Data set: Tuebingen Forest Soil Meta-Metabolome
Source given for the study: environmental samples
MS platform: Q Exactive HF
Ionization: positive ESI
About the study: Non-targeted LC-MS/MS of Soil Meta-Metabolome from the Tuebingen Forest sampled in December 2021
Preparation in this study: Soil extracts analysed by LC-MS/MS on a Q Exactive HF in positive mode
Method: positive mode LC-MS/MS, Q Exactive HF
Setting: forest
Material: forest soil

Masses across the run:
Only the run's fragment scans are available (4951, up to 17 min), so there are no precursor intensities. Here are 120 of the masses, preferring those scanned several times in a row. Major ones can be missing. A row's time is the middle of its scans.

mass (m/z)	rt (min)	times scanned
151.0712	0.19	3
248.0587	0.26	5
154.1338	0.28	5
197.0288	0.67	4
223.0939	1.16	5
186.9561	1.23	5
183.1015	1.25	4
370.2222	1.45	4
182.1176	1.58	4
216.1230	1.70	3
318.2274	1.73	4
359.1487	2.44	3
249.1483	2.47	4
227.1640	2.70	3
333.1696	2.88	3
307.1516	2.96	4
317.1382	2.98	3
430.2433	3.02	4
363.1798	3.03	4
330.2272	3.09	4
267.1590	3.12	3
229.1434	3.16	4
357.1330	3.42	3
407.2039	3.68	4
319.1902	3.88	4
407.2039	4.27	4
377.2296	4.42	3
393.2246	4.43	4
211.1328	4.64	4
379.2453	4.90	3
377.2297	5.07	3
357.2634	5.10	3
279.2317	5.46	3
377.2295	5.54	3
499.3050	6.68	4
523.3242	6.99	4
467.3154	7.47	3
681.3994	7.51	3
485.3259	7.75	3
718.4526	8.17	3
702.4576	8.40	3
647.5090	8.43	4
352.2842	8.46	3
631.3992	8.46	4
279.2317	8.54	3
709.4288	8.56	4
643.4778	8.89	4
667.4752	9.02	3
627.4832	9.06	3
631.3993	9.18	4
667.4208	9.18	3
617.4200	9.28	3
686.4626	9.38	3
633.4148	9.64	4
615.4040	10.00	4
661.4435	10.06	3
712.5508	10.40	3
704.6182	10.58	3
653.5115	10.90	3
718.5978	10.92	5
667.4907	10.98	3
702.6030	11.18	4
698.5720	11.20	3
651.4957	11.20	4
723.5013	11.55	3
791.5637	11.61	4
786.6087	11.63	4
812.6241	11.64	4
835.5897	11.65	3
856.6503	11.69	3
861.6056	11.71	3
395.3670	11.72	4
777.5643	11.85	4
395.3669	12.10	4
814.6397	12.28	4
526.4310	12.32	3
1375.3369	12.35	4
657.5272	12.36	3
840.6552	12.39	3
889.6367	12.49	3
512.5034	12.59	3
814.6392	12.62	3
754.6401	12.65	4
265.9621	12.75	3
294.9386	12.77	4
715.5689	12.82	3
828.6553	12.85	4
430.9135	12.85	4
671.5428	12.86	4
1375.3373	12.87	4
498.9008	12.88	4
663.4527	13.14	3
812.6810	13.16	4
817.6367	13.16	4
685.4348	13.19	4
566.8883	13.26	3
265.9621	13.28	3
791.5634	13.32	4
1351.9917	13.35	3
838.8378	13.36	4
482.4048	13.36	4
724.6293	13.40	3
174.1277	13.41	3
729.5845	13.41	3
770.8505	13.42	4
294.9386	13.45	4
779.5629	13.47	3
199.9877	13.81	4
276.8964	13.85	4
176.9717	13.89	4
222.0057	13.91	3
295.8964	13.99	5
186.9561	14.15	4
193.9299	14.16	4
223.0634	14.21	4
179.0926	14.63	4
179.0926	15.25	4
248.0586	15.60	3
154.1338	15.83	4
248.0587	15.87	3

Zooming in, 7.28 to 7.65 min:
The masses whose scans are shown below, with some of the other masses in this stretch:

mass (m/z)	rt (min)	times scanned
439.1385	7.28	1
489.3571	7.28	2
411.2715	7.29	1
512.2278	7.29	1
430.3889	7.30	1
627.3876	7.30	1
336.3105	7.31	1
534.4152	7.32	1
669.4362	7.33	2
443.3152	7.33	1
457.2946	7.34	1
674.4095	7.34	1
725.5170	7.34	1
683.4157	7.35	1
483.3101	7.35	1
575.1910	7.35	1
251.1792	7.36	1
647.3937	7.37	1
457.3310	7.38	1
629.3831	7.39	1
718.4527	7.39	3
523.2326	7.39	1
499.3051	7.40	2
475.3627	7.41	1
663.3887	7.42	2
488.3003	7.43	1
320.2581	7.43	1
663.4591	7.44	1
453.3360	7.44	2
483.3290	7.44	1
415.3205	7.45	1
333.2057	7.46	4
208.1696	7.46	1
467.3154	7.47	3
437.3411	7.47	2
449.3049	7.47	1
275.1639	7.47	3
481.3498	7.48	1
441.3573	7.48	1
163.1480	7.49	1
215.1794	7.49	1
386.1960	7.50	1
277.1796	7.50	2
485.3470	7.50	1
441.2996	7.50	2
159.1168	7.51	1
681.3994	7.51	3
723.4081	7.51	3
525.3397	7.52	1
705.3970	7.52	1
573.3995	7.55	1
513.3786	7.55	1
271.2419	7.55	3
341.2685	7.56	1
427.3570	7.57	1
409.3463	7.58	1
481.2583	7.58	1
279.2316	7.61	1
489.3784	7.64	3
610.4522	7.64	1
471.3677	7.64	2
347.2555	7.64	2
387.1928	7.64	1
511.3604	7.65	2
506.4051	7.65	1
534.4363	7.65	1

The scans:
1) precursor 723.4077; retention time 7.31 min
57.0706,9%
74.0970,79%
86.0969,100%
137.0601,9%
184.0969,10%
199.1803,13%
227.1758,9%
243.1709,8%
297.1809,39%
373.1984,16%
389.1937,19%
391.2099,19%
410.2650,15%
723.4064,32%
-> By mass alone: 137.0601 C8H9O2+, 86.0969 C5H12N+, 74.0970 C4H12N+.

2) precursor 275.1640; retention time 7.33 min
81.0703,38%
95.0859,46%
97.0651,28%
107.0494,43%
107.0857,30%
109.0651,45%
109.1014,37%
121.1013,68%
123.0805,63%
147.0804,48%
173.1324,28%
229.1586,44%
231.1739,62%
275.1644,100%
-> Assigned ions: 231.1739 C16H23O+, 123.0805 C8H11O+. The ion is C17H23O3+.
Structure candidates for C17H22O3 [M+H]+, most likely first:
  Podocarpic acid, CC1(C(=O)O)CCCC2(C)c3cc(O)ccc3CCC12 0.14
  C=C1CCCC2(C)Cc3occ(C)c3C(OC(C)=O)C12 0.06
  not listed 0.80

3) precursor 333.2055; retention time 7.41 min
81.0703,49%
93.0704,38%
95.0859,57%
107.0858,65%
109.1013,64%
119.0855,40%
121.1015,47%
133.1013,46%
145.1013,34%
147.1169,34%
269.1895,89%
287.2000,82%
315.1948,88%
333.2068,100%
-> The ion is C20H29O4+. Likely class: Prenol lipids.

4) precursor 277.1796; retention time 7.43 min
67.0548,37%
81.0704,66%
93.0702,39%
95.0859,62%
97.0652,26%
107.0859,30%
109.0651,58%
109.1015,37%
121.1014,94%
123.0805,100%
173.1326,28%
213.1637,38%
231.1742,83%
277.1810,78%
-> Fragments: 231.1742 C16H23O+, 123.0805 C8H11O+, 95.0859 C7H11+, 81.0704 C6H9+. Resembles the [M+H-H2O]+ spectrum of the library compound (C=C1CCC2C(C)(C(=O)O)CCCC2(C)C1CCC(=CCO)CO, m/z 319.2268); the precursor differs by -C3H6. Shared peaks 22, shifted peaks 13. That gives C17H25O3+. The formula is firmer than the structure.

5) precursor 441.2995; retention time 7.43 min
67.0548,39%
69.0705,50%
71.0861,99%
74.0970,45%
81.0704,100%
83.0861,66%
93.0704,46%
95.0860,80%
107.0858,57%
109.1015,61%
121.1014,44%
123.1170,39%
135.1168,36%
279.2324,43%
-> Fragments: 81.0704 C6H9+, 71.0861 C5H11+. The ion is C28H41O4+.

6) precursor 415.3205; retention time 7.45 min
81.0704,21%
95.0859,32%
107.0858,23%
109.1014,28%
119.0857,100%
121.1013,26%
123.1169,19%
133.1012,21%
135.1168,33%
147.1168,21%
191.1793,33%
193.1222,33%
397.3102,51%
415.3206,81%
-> Mass differences fit H2O to 397.3102. Assigned ions: 397.3102 C27H41O2+, 119.0857 C9H11+. Likely formula C27H42O3 ([M+H]+, ion C27H43O3+).

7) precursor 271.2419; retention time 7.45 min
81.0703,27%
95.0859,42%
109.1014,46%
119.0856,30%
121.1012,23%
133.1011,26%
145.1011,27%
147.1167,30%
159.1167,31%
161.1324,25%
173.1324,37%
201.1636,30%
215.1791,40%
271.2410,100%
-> Assigned ions: 215.1791 C16H23+, 201.1636 C15H21+, 119.0856 C9H11+, 109.1014 C8H13+, 95.0859 C7H11+, 81.0703 C6H9+. The ion is C20H31+.

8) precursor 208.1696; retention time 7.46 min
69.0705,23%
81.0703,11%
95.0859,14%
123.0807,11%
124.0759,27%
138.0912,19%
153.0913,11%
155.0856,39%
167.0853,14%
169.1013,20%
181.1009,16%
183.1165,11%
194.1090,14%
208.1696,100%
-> Best ion formula, uncertain: C13H22NO+. This spectrum alone may not be enough to confirm it.

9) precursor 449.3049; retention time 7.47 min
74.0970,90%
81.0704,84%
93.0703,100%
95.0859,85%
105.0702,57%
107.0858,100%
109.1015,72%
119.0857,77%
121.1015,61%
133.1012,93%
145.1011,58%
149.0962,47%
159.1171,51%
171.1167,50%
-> Assigned product ions: 107.0858 C8H11+, 93.0703 C7H9+. The ion is C30H41O3+.

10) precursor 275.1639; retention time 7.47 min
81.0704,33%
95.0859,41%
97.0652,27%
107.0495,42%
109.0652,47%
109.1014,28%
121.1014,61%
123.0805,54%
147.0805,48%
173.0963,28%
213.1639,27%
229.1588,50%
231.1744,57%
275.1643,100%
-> Peaks explained: 231.1744 C16H23O+, 229.1588 C16H21O+, 147.0805 C10H11O+, 123.0805 C8H11O+, 109.0652 C7H9O+, 107.0495 C7H7O+. The ion is C17H23O3+.
Structure candidates for C17H22O3 [M+H]+, most likely first:
  Podocarpic acid, CC1(C(=O)O)CCCC2(C)c3cc(O)ccc3CCC12 0.14
  C=C1CCCC2(C)Cc3occ(C)c3C(OC(C)=O)C12 0.06
  not listed 0.80

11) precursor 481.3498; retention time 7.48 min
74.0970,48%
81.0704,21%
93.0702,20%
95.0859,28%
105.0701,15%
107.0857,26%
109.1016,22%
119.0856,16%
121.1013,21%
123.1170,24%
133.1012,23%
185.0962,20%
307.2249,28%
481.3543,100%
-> By mass alone: 109.1016 C8H13+, 107.0857 C8H11+, 95.0859 C7H11+, 81.0704 C6H9+, 74.0970 C4H12N+.

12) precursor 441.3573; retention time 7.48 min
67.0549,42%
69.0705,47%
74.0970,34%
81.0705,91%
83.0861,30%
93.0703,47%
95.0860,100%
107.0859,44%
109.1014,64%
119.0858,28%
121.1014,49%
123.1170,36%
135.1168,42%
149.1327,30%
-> Fragments: 109.1014 C8H13+, 107.0859 C8H11+, 95.0860 C7H11+, 93.0703 C7H9+, 81.0705 C6H9+, 69.0705 C5H9+. Best ion formula, uncertain: C26H49O5+.

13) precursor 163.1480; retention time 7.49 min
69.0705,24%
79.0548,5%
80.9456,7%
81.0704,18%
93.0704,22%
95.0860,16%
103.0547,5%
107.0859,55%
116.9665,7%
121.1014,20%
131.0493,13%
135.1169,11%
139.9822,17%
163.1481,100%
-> Fragments: 107.0859 C8H11+, 93.0704 C7H9+, 69.0705 C5H9+. The ion is C12H19+.

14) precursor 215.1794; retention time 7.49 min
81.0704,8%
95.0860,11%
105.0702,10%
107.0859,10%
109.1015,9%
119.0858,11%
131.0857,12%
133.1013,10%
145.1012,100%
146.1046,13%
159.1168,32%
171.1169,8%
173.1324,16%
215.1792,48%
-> Fragment formulas: 119.0858 C9H11+, 95.0860 C7H11+. The ion is C16H23+.

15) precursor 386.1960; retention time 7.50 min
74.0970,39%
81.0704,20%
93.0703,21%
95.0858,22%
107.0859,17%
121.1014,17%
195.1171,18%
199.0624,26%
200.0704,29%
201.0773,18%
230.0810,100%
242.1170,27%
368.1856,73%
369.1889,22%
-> Mass differences fit H2O to 368.1856. Assigned product ions: 368.1856 C22H26NO4+, 242.1170 C15H16NO2+, 230.0810 C13H12NO3+, 200.0704 C12H10NO2+, 95.0858 C7H11+, 74.0970 C4H12N+. Best ion formula, uncertain: C22H28NO5+.

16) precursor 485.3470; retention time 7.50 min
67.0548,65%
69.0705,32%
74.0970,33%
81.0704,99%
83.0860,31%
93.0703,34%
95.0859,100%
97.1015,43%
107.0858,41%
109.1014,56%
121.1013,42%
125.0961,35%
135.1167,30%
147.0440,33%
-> By mass alone: 109.1014 C8H13+, 107.0858 C8H11+, 97.1015 C7H13+, 95.0859 C7H11+, 81.0704 C6H9+.

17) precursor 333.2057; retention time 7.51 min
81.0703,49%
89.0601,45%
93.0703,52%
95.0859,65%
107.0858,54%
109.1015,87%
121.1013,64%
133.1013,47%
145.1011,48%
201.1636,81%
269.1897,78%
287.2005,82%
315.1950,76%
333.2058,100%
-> The ion is C20H29O4+.

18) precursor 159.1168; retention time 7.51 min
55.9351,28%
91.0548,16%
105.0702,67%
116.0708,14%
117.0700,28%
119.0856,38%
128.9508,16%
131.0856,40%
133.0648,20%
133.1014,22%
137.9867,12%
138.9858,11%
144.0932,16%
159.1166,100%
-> Assigned ions: 119.0856 C9H11+, 117.0700 C9H9+, 105.0702 C8H9+, 91.0548 C7H7+. The ion is C12H15+.

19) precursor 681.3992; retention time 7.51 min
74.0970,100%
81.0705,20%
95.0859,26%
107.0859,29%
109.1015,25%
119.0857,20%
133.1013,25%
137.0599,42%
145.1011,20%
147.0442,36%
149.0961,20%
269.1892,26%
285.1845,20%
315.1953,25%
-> By mass alone: 137.0599 C8H9O2+, 119.0857 C9H11+, 109.1015 C8H13+, 107.0859 C8H11+, 95.0859 C7H11+.

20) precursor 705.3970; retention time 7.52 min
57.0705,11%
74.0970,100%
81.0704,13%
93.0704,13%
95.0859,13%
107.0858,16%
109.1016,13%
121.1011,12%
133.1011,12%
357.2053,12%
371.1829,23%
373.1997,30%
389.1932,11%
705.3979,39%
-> By mass alone: 109.1016 C8H13+, 107.0858 C8H11+, 95.0859 C7H11+, 93.0704 C7H9+, 81.0704 C6H9+.

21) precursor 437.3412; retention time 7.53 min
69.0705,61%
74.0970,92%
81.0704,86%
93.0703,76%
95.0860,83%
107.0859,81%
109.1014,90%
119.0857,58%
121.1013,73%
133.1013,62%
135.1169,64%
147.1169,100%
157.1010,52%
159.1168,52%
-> Assigned ions: 109.1014 C8H13+, 107.0859 C8H11+, 95.0860 C7H11+, 93.0703 C7H9+, 81.0704 C6H9+, 69.0705 C5H9+. The ion is C30H45O2+.

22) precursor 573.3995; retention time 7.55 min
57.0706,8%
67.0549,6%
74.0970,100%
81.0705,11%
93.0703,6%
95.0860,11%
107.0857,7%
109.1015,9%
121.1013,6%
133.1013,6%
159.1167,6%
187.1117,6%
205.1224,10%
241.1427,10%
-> By mass alone: 109.1015 C8H13+, 107.0857 C8H11+, 95.0860 C7H11+, 93.0703 C7H9+.

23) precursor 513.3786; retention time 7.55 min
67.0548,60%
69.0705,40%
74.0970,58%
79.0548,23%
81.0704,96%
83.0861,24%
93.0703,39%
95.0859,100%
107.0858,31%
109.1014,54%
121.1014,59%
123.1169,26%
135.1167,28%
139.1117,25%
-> By mass alone: 109.1014 C8H13+, 107.0858 C8H11+, 95.0859 C7H11+, 93.0703 C7H9+, 81.0704 C6H9+.

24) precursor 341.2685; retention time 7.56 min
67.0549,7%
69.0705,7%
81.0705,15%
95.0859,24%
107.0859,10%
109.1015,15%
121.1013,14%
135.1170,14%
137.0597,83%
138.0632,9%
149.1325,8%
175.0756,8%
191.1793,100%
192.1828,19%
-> Assigned product ions: 191.1793 C14H23+, 137.0597 C8H9O2+, 95.0859 C7H11+. Likely formula C20H36O4 ([M+H]+, ion C20H37O4+).

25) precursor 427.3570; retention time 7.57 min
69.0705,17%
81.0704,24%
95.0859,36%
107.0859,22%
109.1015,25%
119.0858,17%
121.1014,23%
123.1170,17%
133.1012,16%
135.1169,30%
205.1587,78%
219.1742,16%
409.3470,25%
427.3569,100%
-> The ion is C29H47O2+.

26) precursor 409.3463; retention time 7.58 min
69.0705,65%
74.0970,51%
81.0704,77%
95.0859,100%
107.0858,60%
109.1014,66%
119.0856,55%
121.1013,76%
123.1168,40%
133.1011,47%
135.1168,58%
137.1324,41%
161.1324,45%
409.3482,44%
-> Fragments: 95.0859 C7H11+, 81.0704 C6H9+. The ion is C29H45O+.

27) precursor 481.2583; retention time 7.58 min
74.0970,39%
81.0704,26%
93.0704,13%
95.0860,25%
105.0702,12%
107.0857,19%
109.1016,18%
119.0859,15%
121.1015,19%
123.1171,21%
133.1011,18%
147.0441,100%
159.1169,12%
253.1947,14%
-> By mass alone: 119.0859 C9H11+, 109.1016 C8H13+, 107.0857 C8H11+, 95.0860 C7H11+, 81.0704 C6H9+.

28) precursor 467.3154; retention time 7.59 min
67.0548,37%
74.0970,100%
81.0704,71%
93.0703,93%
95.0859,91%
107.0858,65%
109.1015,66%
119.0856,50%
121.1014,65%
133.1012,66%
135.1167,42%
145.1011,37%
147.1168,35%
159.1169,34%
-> The ion is C30H43O4+. This ion alone may not settle the call.

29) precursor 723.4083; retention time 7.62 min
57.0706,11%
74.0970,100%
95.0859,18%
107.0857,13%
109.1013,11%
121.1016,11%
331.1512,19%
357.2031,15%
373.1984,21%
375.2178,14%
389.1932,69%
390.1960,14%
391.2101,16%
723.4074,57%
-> By mass alone: 109.1013 C8H13+, 107.0857 C8H11+, 95.0859 C7H11+.

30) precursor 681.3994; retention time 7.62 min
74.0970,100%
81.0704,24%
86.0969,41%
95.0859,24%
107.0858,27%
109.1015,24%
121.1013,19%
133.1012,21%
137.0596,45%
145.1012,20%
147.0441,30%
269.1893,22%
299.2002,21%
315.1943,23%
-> By mass alone: 109.1015 C8H13+, 107.0858 C8H11+, 95.0859 C7H11+, 86.0969 C5H12N+, 81.0704 C6H9+.

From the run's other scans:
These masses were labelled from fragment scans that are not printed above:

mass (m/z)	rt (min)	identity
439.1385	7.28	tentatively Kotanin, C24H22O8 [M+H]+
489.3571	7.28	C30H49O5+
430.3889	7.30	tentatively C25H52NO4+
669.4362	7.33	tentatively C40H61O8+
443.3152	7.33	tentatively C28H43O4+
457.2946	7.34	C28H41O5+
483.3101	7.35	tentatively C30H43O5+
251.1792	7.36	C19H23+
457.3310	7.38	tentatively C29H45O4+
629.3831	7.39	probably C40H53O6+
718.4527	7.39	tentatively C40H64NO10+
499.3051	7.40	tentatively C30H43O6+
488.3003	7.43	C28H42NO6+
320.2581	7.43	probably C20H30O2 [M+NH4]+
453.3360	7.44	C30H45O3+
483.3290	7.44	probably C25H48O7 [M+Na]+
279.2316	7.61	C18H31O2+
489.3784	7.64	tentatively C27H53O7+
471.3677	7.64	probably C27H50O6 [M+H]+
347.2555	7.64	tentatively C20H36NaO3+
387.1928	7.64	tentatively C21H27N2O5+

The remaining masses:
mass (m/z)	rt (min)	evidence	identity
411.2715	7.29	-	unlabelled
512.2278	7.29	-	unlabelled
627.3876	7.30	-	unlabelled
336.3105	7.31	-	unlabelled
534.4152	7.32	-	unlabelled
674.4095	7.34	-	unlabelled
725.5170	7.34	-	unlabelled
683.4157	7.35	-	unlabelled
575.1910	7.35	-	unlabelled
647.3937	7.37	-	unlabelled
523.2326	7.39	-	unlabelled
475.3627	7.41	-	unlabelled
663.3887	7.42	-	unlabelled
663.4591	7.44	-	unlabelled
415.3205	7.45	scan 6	probably C27H42O3 [M+H]+
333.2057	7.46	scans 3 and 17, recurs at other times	C20H29O4+ (perhaps background, or a peak's tail)
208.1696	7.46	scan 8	tentatively C13H22NO+
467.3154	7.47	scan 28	probably C30H43O4+
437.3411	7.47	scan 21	C30H45O2+
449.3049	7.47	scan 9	C30H41O3+
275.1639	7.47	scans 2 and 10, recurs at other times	C17H23O3+ (perhaps background, or a peak's tail)
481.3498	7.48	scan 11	unlabelled
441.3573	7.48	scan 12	tentatively C26H49O5+
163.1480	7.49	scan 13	C12H19+
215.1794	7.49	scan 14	C16H23+
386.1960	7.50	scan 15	tentatively C22H28NO5+
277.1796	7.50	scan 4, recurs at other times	C17H25O3+ (perhaps background, or a peak's tail)
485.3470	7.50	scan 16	unlabelled
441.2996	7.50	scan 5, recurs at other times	C28H41O4+ (perhaps background, or a peak's tail)
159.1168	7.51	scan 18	C12H15+
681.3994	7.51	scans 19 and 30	unlabelled
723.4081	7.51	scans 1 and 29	unlabelled
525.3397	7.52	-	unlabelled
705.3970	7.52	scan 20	unlabelled
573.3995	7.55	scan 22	unlabelled
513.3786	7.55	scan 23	unlabelled
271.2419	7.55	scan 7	C20H31+
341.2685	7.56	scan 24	probably C20H36O4 [M+H]+
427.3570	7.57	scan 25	C29H47O2+
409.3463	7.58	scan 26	C29H45O+
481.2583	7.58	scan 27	unlabelled
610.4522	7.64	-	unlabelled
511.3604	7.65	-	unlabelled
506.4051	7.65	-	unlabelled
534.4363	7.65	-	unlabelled